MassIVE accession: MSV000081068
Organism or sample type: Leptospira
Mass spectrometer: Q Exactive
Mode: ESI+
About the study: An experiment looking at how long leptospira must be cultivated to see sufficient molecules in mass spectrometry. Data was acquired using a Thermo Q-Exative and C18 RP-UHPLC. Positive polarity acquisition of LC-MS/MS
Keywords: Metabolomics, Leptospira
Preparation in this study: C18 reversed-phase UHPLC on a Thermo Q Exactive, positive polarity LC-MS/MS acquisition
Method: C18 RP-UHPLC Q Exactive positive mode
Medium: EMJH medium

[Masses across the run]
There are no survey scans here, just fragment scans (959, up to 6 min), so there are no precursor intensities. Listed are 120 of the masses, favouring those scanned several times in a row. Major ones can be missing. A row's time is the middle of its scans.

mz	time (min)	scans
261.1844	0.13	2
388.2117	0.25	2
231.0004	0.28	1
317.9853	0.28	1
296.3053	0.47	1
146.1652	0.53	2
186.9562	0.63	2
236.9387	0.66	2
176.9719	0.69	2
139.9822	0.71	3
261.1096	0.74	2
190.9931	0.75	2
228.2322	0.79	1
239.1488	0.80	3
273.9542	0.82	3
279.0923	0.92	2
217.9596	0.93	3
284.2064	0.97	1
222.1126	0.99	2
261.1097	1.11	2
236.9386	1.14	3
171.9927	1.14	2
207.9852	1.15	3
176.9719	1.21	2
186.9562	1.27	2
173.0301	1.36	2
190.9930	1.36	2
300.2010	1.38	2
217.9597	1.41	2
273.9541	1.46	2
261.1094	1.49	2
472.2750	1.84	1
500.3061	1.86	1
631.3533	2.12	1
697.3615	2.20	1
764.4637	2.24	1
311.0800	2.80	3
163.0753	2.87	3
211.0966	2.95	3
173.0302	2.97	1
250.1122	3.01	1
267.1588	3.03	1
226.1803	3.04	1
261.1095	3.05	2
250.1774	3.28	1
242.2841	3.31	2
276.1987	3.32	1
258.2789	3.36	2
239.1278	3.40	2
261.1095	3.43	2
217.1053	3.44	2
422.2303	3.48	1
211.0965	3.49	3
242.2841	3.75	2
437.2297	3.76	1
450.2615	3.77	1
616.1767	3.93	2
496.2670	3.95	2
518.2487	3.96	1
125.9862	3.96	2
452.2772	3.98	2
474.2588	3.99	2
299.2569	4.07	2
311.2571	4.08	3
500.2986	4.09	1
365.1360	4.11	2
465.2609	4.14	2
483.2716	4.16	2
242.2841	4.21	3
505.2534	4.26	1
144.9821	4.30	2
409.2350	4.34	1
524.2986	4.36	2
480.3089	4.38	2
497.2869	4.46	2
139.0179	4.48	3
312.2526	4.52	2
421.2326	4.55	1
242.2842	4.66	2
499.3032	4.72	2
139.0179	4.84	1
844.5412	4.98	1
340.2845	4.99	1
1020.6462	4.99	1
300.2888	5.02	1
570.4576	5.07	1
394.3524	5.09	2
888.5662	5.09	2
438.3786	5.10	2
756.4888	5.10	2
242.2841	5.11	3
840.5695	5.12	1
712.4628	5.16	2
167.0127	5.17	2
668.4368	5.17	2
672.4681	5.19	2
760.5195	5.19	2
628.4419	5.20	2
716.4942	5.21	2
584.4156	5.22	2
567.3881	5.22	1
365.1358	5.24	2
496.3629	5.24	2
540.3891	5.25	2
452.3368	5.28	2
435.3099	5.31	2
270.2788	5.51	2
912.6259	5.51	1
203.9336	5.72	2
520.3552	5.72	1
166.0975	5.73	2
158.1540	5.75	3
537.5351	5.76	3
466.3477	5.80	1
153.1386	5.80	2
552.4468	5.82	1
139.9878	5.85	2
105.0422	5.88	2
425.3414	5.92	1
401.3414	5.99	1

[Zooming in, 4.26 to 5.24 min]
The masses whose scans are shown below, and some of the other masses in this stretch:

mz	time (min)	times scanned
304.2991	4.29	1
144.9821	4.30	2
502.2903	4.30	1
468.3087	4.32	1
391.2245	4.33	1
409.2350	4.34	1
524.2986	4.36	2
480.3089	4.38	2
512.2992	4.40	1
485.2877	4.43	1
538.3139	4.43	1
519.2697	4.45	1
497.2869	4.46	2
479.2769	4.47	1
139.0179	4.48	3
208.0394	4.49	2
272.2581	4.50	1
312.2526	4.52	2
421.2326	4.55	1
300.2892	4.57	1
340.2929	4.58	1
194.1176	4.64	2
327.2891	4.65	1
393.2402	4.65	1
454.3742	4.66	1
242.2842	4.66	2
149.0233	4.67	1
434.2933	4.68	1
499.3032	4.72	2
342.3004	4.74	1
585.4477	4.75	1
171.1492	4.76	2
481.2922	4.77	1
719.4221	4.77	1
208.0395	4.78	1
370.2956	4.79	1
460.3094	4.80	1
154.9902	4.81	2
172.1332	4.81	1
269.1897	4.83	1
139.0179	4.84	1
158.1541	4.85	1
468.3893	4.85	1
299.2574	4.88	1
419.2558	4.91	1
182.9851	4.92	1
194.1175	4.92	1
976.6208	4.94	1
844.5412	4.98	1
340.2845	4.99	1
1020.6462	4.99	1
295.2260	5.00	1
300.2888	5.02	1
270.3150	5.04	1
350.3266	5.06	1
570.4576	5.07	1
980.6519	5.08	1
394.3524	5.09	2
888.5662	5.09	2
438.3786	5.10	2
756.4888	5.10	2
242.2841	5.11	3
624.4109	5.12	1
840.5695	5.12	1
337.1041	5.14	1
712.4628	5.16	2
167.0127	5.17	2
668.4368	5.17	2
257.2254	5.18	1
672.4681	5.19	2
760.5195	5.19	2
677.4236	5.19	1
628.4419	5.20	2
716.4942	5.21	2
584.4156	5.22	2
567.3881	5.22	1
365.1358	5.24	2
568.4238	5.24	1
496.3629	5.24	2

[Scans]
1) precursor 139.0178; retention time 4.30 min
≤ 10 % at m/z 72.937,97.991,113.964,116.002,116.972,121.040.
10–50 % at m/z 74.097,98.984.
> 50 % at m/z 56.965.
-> Likely inorganic or metal-containing ion.

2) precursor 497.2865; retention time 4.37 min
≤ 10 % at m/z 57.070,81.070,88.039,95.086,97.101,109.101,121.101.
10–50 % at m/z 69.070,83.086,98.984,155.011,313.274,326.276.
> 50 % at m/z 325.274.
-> A weak lead: LPG 17:1, C23H45O9P, [M+H]+.
Annotated peaks:
- m/z 57.070 C4H9+
- m/z 69.070 C5H9+
- m/z 81.070 C6H9+
- m/z 83.086 C6H11+
- m/z 95.086 C7H11+
- m/z 97.101 C7H13+
- m/z 98.984 H4O4P+
- m/z 109.101 C8H13+
- m/z 121.101 C9H13+
- m/z 155.011 C3H8O5P+
- m/z 313.274 C19H37O3+
- m/z 325.274 C20H37O3+

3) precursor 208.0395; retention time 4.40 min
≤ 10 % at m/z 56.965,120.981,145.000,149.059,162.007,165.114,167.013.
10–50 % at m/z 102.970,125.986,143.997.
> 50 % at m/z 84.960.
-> Probably not a sample metabolite as such: calcium adduct ion, CaC7H10N3O2+.

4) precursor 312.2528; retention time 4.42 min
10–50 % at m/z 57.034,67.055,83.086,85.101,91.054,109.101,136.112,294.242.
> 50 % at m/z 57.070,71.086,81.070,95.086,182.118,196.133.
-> Ion formula C18H34NO3+; adduct and structure open.
Annotated peaks:
- m/z 57.034 C3H5O+
- m/z 57.070 C4H9+
- m/z 67.055 C5H7+
- m/z 71.086 C5H11+
- m/z 81.070 C6H9+
- m/z 83.086 C6H11+
- m/z 85.101 C6H13+
- m/z 91.054 C7H7+
- m/z 95.086 C7H11+
- m/z 109.101 C8H13+
- m/z 182.118 C10H16NO2+
- m/z 196.133 C11H18NO2+
- m/z 294.242 C18H32NO2+

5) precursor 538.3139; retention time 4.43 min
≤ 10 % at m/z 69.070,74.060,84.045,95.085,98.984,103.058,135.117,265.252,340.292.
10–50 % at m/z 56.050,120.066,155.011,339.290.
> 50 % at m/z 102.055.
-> C25H49NO9P+; most likely C25H48NO9P as [M+H]+. No structure assigned. Class: Glycerophospholipids.
Annotated peaks:
- m/z 56.050 C3H6N+
- m/z 102.055 C4H8NO2+
- m/z 120.066 C4H10NO3+
- m/z 155.011 C3H8O5P+
- m/z 265.252 C18H33O+
- m/z 339.290 C21H39O3+
Structure candidates for C25H48NO9P [M+H]+, most likely first:
- CCCCCCCCC=CCCCCCCCC(=O)OCC(O)COP(=O)(O)OC(C)C(N)C(=O)O, p=0.28
- other, p=0.72

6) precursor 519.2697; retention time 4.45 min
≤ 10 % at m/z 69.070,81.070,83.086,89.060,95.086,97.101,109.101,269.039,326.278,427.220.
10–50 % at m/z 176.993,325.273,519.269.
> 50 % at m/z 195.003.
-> Comes out with scan 2, and the two masses fit one molecule, C23H45O9P, as [M+H]+ there and [M+Na]+ here. So this ion is probably C23H45NaO9P+.
Annotated peaks:
- m/z 69.070 C5H9+
- m/z 81.070 C6H9+
- m/z 83.086 C6H11+
- m/z 95.086 C7H11+
- m/z 97.101 C7H13+
- m/z 176.993 C3H7NaO5P+
- m/z 195.003 C3H9NaO6P+
- m/z 325.273 C20H37O3+
- m/z 519.269 precursor

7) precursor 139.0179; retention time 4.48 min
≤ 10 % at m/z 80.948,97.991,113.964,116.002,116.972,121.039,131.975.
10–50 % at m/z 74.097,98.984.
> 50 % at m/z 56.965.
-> Likely inorganic or metal-containing ion.

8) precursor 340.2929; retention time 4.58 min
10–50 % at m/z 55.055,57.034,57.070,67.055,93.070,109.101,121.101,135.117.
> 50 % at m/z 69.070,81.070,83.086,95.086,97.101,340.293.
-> By mass alone: 135.117 C10H15+, 121.101 C9H13+, 109.101 C8H13+, 97.101 C7H13+, 95.086 C7H11+, 93.070 C7H9+, 83.086 C6H11+, 81.070 C6H9+, 69.070 C5H9+, 67.055 C5H7+, 57.070 C4H9+, 57.034 C3H5O+, 55.055 C4H7+.

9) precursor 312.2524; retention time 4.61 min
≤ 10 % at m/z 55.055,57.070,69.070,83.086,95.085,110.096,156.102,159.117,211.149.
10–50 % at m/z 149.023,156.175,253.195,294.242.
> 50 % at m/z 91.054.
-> Tentative composition C18H34NO3+. A better scan would help confirm this.
Annotated peaks:
- m/z 55.055 C4H7+
- m/z 57.070 C4H9+
- m/z 69.070 C5H9+
- m/z 83.086 C6H11+
- m/z 91.054 C7H7+
- m/z 95.085 C7H11+
- m/z 156.175 C10H22N+
- m/z 294.242 C18H32NO2+

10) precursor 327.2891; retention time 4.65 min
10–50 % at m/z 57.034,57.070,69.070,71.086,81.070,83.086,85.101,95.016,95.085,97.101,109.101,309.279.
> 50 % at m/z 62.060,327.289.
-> Ion formula C20H39O3+; adduct and structure open. Class: Glycerolipids.
Annotated peaks:
- m/z 57.034 C3H5O+
- m/z 57.070 C4H9+
- m/z 69.070 C5H9+
- m/z 71.086 C5H11+
- m/z 81.070 C6H9+
- m/z 83.086 C6H11+
- m/z 85.101 C6H13+
- m/z 95.085 C7H11+
- m/z 97.101 C7H13+
- m/z 109.101 C8H13+
- m/z 309.279 C20H37O2+
- m/z 327.289 precursor

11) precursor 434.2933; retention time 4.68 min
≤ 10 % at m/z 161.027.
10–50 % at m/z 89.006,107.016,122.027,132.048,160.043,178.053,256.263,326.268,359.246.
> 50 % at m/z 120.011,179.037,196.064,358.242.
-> Tentatively CCCCCCCCCCCCCCCC(=O)NC(CSCC(O)CO)C(=O)O or a related isomer (C22H43NO5S, [M+H]+). Class: Carboxylic acids and derivatives.
Annotated peaks:
- m/z 89.006 C3H5OS+
- m/z 107.016 C3H7O2S+
- m/z 120.011 C3H6NO2S+
- m/z 122.027 C3H8NO2S+
- m/z 132.048 C5H10NOS+
- m/z 160.043 C6H10NO2S+
- m/z 161.027 C6H9O3S+
- m/z 178.053 C6H12NO3S+
- m/z 179.037 C6H11O4S+
- m/z 196.064 C6H14NO4S+
- m/z 256.263 C16H34NO+
- m/z 358.242 C19H36NO3S+

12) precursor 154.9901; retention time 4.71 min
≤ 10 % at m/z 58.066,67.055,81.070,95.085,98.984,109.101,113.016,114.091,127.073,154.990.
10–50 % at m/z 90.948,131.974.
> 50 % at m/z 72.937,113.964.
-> Likely inorganic or metal-containing ion.

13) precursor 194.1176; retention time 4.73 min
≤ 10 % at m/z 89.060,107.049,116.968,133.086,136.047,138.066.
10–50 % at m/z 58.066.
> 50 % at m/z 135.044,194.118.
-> [M]+ of C11H16NO2; best candidate, uncertain: (4-carboxyphenyl)methyl-trimethylazanium, C[N+](C)(C)Cc1ccc(C(=O)O)cc1.
Annotated peaks:
- m/z 58.066 C3H8N+
- m/z 107.049 C7H7O+
- m/z 135.044 C8H7O2+
- m/z 194.118 precursor
Structure candidates for C11H16NO2 [M]+, most likely first:
- (4-carboxyphenyl)methyl-trimethylazanium, C[N+](C)(C)Cc1ccc(C(=O)O)cc1, p=0.56
- (3-carboxyphenyl)methyl-trimethylazanium, C[N+](C)(C)Cc1cccc(C(=O)O)c1, p=0.06
- other, p=0.38

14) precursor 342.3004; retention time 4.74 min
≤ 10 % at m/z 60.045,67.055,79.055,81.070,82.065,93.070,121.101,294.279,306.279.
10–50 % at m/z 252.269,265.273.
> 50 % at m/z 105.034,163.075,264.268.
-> Probably Cer 20:1;O2, C20H39NO3, as [M+H]+.
Annotated peaks:
- m/z 82.065 C5H8N+
- m/z 105.034 C7H5O+
- m/z 252.269 C17H34N+
- m/z 264.268 C18H34N+
- m/z 306.279 C20H36NO+

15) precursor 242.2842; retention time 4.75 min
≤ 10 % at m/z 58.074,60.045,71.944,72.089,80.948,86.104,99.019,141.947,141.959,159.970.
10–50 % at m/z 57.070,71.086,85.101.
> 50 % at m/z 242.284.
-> Ion formula C16H36N+; adduct and structure open. Class: Organonitrogen compounds.
Annotated peaks:
- m/z 57.070 C4H9+
- m/z 71.086 C5H11+
- m/z 85.101 C6H13+
- m/z 242.284 precursor

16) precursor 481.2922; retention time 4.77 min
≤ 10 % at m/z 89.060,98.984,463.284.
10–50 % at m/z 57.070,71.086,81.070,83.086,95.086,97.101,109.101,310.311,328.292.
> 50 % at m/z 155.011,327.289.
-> Tentative composition C23H46O8P+. Class: Glycerophospholipids.
Annotated peaks:
- m/z 57.070 C4H9+
- m/z 71.086 C5H11+
- m/z 81.070 C6H9+
- m/z 83.086 C6H11+
- m/z 89.060 C4H9O2+
- m/z 95.086 C7H11+
- m/z 97.101 C7H13+
- m/z 98.984 H4O4P+
- m/z 109.101 C8H13+
- m/z 155.011 C3H8O5P+
- m/z 327.289 C20H39O3+

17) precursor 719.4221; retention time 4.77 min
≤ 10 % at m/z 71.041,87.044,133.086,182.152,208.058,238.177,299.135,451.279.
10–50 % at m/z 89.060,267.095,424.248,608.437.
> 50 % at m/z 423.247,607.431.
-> By mass alone: 133.086 C6H13O3+, 89.060 C4H9O2+. Possible markers: 89.060 (polyethylene glycol unit).

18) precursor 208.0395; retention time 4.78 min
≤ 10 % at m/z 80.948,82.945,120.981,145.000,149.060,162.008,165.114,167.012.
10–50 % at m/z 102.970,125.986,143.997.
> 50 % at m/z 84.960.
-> Probably not a sample metabolite as such: calcium adduct ion, CaC7H10N3O2+.

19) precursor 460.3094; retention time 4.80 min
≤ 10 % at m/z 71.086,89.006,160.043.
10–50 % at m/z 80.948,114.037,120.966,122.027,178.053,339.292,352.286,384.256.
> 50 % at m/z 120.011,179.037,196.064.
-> C24H46NO5S+; most likely C24H45NO5S as [M+H]+. No structure assigned.
Annotated peaks:
- m/z 71.086 C5H11+
- m/z 89.006 C3H5OS+
- m/z 114.037 C5H8NS+
- m/z 120.011 C3H6NO2S+
- m/z 122.027 C3H8NO2S+
- m/z 160.043 C6H10NO2S+
- m/z 178.053 C6H12NO3S+
- m/z 179.037 C6H11O4S+
- m/z 196.064 C6H14NO4S+
- m/z 384.256 C21H38NO3S+
Structure candidates for C24H45NO5S [M+H]+, most likely first:
- CCCCCCCCC=CCCCCCCCC(=O)NC(CSCC(O)CO)C(=O)O (in silico), p=0.20
- other, p=0.80

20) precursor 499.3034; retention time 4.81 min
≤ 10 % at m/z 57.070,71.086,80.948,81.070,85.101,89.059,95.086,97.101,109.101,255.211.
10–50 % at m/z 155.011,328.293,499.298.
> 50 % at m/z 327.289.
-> A weak lead: LPG 17:0, C23H47O9P, [M+H]+.
Annotated peaks:
- m/z 57.070 C4H9+
- m/z 71.086 C5H11+
- m/z 81.070 C6H9+
- m/z 85.101 C6H13+
- m/z 89.059 C4H9O2+
- m/z 95.086 C7H11+
- m/z 97.101 C7H13+
- m/z 109.101 C8H13+
- m/z 155.011 C3H8O5P+
- m/z 255.211 C19H27+
- m/z 327.289 C20H39O3+
- m/z 499.298 precursor

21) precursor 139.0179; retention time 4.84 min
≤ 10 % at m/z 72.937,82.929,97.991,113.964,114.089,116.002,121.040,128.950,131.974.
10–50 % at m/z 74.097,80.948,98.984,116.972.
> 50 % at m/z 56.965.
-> Likely inorganic or metal-containing ion.

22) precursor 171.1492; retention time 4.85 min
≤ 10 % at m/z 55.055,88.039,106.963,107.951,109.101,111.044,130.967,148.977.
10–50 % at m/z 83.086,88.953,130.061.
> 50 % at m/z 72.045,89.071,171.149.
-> [M+H]+ of C9H18N2O; best candidate, uncertain: 3-Cyclohexyl-1,1-dimethylurea, CN(C)C(=O)NC1CCCCC1.
Annotated peaks:
- m/z 55.055 C4H7+
- m/z 72.045 C3H6NO+
- m/z 83.086 C6H11+
- m/z 89.071 C3H9N2O+
- m/z 109.101 C8H13+
- m/z 171.149 precursor
Structure candidates for C9H18N2O [M+H]+, most likely first:
- 3-Cyclohexyl-1,1-dimethylurea, CN(C)C(=O)NC1CCCCC1, p=0.54
- other, p=0.46

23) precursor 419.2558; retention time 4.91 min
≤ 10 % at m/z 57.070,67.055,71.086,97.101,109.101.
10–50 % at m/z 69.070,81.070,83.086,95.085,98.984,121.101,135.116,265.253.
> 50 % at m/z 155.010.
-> Tentatively CPA(18:1(9Z)/0:0), CCCCCCCCC=CCCCCCCCC(=O)OCC1COP(=O)(O)O1 or a related isomer (C21H39O6P, [M+H]+). Class: Glycerophospholipids.
Annotated peaks:
- m/z 57.070 C4H9+
- m/z 67.055 C5H7+
- m/z 69.070 C5H9+
- m/z 71.086 C5H11+
- m/z 81.070 C6H9+
- m/z 83.086 C6H11+
- m/z 95.085 C7H11+
- m/z 97.101 C7H13+
- m/z 98.984 H4O4P+
- m/z 109.101 C8H13+
- m/z 121.101 C9H13+
- m/z 135.116 C10H15+
- m/z 155.010 C3H8O5P+
- m/z 265.253 C18H33O+

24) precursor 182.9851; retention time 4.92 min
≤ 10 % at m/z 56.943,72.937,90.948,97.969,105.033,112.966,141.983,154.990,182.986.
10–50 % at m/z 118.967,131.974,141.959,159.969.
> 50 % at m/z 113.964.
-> Likely inorganic or metal-containing ion.

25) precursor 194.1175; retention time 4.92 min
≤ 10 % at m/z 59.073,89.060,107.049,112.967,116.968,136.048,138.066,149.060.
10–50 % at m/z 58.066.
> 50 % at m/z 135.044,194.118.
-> [M]+ of C11H16NO2; best candidate, uncertain: (4-carboxyphenyl)methyl-trimethylazanium, C[N+](C)(C)Cc1ccc(C(=O)O)cc1.
Annotated peaks:
- m/z 58.066 C3H8N+
- m/z 135.044 C8H7O2+
- m/z 194.118 precursor
Structure candidates for C11H16NO2 [M]+, most likely first:
- (4-carboxyphenyl)methyl-trimethylazanium, C[N+](C)(C)Cc1ccc(C(=O)O)cc1, p=0.56
- (3-carboxyphenyl)methyl-trimethylazanium, C[N+](C)(C)Cc1cccc(C(=O)O)c1, p=0.06
- other, p=0.38

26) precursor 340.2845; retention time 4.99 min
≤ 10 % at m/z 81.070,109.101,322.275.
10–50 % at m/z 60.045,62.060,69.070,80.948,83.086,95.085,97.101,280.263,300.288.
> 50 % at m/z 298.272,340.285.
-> Ion formula C20H38NO3+; adduct and structure open.
Annotated peaks:
- m/z 60.045 C2H6NO+
- m/z 62.060 C2H8NO+
- m/z 69.070 C5H9+
- m/z 81.070 C6H9+
- m/z 83.086 C6H11+
- m/z 95.085 C7H11+
- m/z 97.101 C7H13+
- m/z 109.101 C8H13+
- m/z 280.263 C18H34NO+
- m/z 322.275 C20H36NO2+
- m/z 340.285 precursor

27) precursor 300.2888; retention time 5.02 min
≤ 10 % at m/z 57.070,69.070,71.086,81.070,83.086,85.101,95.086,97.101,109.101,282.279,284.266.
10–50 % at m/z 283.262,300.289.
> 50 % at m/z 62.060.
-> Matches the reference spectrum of Palmitoylethanolamide. Formula C18H37NO2, ion [M+H]+, structure CCCCCCCCCCCCCCCC(=O)NCCO. In shorthand, NAE 16:0. Chain isomers are possible. Compound class: Carboximidic acids and derivatives.
Annotated peaks:
- m/z 57.070 C4H9+
- m/z 62.060 C2H8NO+
- m/z 69.070 C5H9+
- m/z 71.086 C5H11+
- m/z 81.070 C6H9+
- m/z 83.086 C6H11+
- m/z 85.101 C6H13+
- m/z 95.086 C7H11+
- m/z 97.101 C7H13+
- m/z 109.101 C8H13+
- m/z 282.279 C18H36NO+
- m/z 283.262 C18H35O2+
- m/z 300.289 precursor

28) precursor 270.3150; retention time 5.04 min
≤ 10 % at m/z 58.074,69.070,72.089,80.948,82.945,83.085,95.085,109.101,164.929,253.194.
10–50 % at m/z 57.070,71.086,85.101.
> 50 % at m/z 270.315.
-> Ion formula C18H40N+; adduct and structure open. Class: Organonitrogen compounds.
Annotated peaks:
- m/z 57.070 C4H9+
- m/z 71.086 C5H11+
- m/z 85.101 C6H13+
- m/z 270.315 precursor

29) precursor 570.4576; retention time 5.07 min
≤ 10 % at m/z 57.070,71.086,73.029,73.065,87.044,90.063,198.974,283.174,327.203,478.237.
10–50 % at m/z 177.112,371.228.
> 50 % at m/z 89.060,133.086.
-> C29H64NO9+; most likely C29H60O9 as [M+NH4]+. No structure assigned. Class: Organooxygen compounds.
Annotated peaks:
- m/z 71.086 C5H11+
- m/z 73.029 C3H5O2+
- m/z 87.044 C4H7O2+
- m/z 89.060 C4H9O2+
- m/z 133.086 C6H13O3+
- m/z 177.112 C8H17O4+
- m/z 371.228 C16H35O9+
Structure candidates for C29H60O9 [M+NH4]+, most likely first:
- CCCCCCCCCCCC(C)OCCOCCOCCOCCOCCOCCOCCOCCO, p=0.26
- CCCCCCCCCCCCCOCCOCCOCCOCCOCCOCCOCCOCCO, p=0.14
- CCCCCCCCCCC(CC)OCCOCCOCCOCCOCCOCCOCCOCCO (in silico), p=0.04
- CCCCCCC(CCCCCC)OCCOCCOCCOCCOCCOCCOCCOCCO (in silico), p=0.03
- other, p=0.53

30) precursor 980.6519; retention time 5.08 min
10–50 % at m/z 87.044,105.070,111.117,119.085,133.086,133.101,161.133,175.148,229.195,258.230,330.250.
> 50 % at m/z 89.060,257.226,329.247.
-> By mass alone: 161.133 C12H17+, 133.101 C10H13+, 133.086 C6H13O3+, 119.085 C9H11+, 111.117 C8H15+, 105.070 C8H9+, 89.060 C4H9O2+, 87.044 C4H7O2+. Possible markers: 133.086 (polyethylene glycol unit), 89.060 (polyethylene glycol unit).

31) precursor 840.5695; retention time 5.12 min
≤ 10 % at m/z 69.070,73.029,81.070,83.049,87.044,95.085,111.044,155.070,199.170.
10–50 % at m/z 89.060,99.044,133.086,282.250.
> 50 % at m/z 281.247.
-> By mass alone: 133.086 C6H13O3+, 99.044 C5H7O2+, 89.060 C4H9O2+, 87.044 C4H7O2+, 73.029 C3H5O2+. Possible markers: 89.060 (polyethylene glycol unit).

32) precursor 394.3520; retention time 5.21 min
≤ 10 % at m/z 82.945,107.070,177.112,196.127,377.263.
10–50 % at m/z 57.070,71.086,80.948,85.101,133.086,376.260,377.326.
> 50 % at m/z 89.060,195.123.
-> C21H48NO5+; most likely C21H44O5 as [M+NH4]+. No structure assigned. Class: Organooxygen compounds.
Annotated peaks:
- m/z 57.070 C4H9+
- m/z 71.086 C5H11+
- m/z 85.101 C6H13+
- m/z 107.070 C4H11O3+
- m/z 195.123 C8H19O5+
- m/z 377.326 C21H45O5+

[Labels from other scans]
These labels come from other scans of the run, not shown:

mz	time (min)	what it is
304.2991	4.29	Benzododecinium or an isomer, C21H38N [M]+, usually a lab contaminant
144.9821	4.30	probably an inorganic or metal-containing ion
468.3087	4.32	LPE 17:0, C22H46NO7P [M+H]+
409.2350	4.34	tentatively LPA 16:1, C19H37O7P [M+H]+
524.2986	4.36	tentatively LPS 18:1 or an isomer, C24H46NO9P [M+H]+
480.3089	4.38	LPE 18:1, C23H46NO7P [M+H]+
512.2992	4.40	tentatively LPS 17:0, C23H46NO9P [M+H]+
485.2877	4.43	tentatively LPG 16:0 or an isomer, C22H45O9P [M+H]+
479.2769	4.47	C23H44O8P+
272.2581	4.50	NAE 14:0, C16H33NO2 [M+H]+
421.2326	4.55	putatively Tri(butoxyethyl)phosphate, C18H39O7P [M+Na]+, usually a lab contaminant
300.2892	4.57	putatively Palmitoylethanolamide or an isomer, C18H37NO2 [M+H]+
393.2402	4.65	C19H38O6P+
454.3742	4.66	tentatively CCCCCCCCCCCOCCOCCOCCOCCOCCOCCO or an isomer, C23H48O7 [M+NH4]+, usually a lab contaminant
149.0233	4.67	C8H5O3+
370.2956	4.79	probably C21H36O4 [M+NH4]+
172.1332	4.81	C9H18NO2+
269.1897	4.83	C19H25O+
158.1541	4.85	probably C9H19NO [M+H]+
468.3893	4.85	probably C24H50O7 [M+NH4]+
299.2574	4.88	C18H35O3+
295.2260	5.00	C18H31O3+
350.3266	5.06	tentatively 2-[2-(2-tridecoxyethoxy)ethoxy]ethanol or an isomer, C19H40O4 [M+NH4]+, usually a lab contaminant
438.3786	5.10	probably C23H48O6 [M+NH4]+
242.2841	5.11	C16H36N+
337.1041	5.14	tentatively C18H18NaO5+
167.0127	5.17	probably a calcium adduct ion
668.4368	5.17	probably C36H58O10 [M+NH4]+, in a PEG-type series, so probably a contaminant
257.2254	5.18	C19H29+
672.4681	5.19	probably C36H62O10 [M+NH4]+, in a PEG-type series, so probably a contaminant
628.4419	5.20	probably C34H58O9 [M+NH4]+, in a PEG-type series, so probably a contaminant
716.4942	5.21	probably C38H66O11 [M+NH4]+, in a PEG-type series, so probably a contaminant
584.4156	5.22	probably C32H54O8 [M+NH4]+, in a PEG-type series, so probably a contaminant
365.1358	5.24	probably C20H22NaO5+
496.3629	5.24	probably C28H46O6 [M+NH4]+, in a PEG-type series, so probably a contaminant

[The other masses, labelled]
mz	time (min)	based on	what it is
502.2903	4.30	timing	probably [M+Na]+ of the molecule that gives 480.3089 (LPE 18:1)
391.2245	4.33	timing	probably [M+H-H2O]+ of the molecule that gives 409.2350 (tentatively LPA 16:1)
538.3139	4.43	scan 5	probably C25H48NO9P [M+H]+
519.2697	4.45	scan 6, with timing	probably [M+Na]+ of the molecule that gives 497.2869 (tentatively LPG 17:1)
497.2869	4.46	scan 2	tentatively LPG 17:1, C23H45O9P [M+H]+
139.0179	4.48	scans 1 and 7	probably an inorganic or metal-containing ion
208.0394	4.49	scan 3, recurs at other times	probably a calcium adduct ion (perhaps background, or a peak's tail)
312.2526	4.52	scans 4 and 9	C18H34NO3+
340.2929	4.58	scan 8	no label
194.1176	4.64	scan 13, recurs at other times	tentatively (4-carboxyphenyl)methyl-trimethylazanium, C11H16NO2 [M]+, usually a lab contaminant (perhaps background, or a peak's tail)
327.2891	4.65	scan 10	C20H39O3+
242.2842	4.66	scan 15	C16H36N+
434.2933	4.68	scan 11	tentatively CCCCCCCCCCCCCCCC(=O)NC(CSCC(O)CO)C(=O)O or an isomer, C22H43NO5S [M+H]+
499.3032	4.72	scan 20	tentatively LPG 17:0, C23H47O9P [M+H]+
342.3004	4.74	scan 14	likely Cer 20:1;O2, C20H39NO3 [M+H]+
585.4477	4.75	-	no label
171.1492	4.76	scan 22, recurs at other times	tentatively 3-Cyclohexyl-1,1-dimethylurea, C9H18N2O [M+H]+ (perhaps background, or a peak's tail)
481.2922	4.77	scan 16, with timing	probably [M+H-H2O]+ of the molecule that gives 499.3032 (tentatively LPG 17:0)
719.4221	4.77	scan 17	no label
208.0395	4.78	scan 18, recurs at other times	probably a calcium adduct ion (perhaps background, or a peak's tail)
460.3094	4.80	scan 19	probably C24H45NO5S [M+H]+
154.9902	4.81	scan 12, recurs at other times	probably an inorganic or metal-containing ion (perhaps background, or a peak's tail)
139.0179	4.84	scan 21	probably an inorganic or metal-containing ion
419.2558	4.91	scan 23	tentatively CPA(18:1(9Z)/0:0) or an isomer, C21H39O6P [M+H]+
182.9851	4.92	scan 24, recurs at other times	probably an inorganic or metal-containing ion (perhaps background, or a peak's tail)
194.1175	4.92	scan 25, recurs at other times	tentatively (4-carboxyphenyl)methyl-trimethylazanium, C11H16NO2 [M]+, usually a lab contaminant (perhaps background, or a peak's tail)
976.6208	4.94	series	probably an ethoxylated polymer, one of a series 44.026 Da apart in neutral mass
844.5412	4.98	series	probably an ethoxylated polymer, one of a series 44.026 Da apart in neutral mass
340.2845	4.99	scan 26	C20H38NO3+
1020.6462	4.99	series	probably an ethoxylated polymer, one of a series 44.026 Da apart in neutral mass
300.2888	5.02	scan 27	putatively Palmitoylethanolamide or an isomer, C18H37NO2 [M+H]+
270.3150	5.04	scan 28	C18H40N+
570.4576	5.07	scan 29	probably C29H60O9 [M+NH4]+
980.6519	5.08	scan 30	no label
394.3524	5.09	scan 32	probably C21H44O5 [M+NH4]+
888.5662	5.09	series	probably an ethoxylated polymer, one of a series 44.026 Da apart in neutral mass
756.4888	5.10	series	probably an ethoxylated polymer, one of a series 44.026 Da apart in neutral mass
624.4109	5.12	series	probably an ethoxylated polymer, one of a series 44.026 Da apart in neutral mass
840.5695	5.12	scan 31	no label
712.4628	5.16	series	probably an ethoxylated polymer, one of a series 44.026 Da apart in neutral mass
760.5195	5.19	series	probably an ethoxylated polymer, one of a series 44.026 Da apart in neutral mass
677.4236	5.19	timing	probably [M+Na]+ of the molecule that gives 672.4681 (C36H62O10), in a PEG-type series, so probably a contaminant
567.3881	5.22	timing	probably [M+H]+ of the molecule that gives 584.4156 (C32H54O8), in a PEG-type series, so probably a contaminant
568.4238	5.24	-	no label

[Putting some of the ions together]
- At 4.34 min, 2 masses probably come from one molecule, tentatively LPA 16:1 (C19H37O7P): 409.2350 [M+H]+ and 391.2245 [M+H-H2O]+.
- At 4.38 min, 2 masses probably come from one molecule, LPE 18:1 (C23H46NO7P): 480.3089 [M+H]+ and 502.2903 [M+Na]+.
- At 4.46 min, 2 masses probably come from one molecule, tentatively LPG 17:1 (C23H45O9P): 497.2869 [M+H]+ and 519.2697 [M+Na]+.
- At 4.72 min, 2 masses probably come from one molecule, tentatively LPG 17:0 (C23H47O9P): 499.3032 [M+H]+ and 481.2922 [M+H-H2O]+.
- At 5.19 min, 2 masses probably come from one molecule, C36H62O10, in a PEG-type series, so probably a contaminant: 672.4681 [M+NH4]+ and 677.4236 [M+Na]+.
- At 5.22 min, 2 masses probably come from one molecule, C32H54O8, in a PEG-type series, so probably a contaminant: 584.4156 [M+NH4]+ and 567.3881 [M+H]+.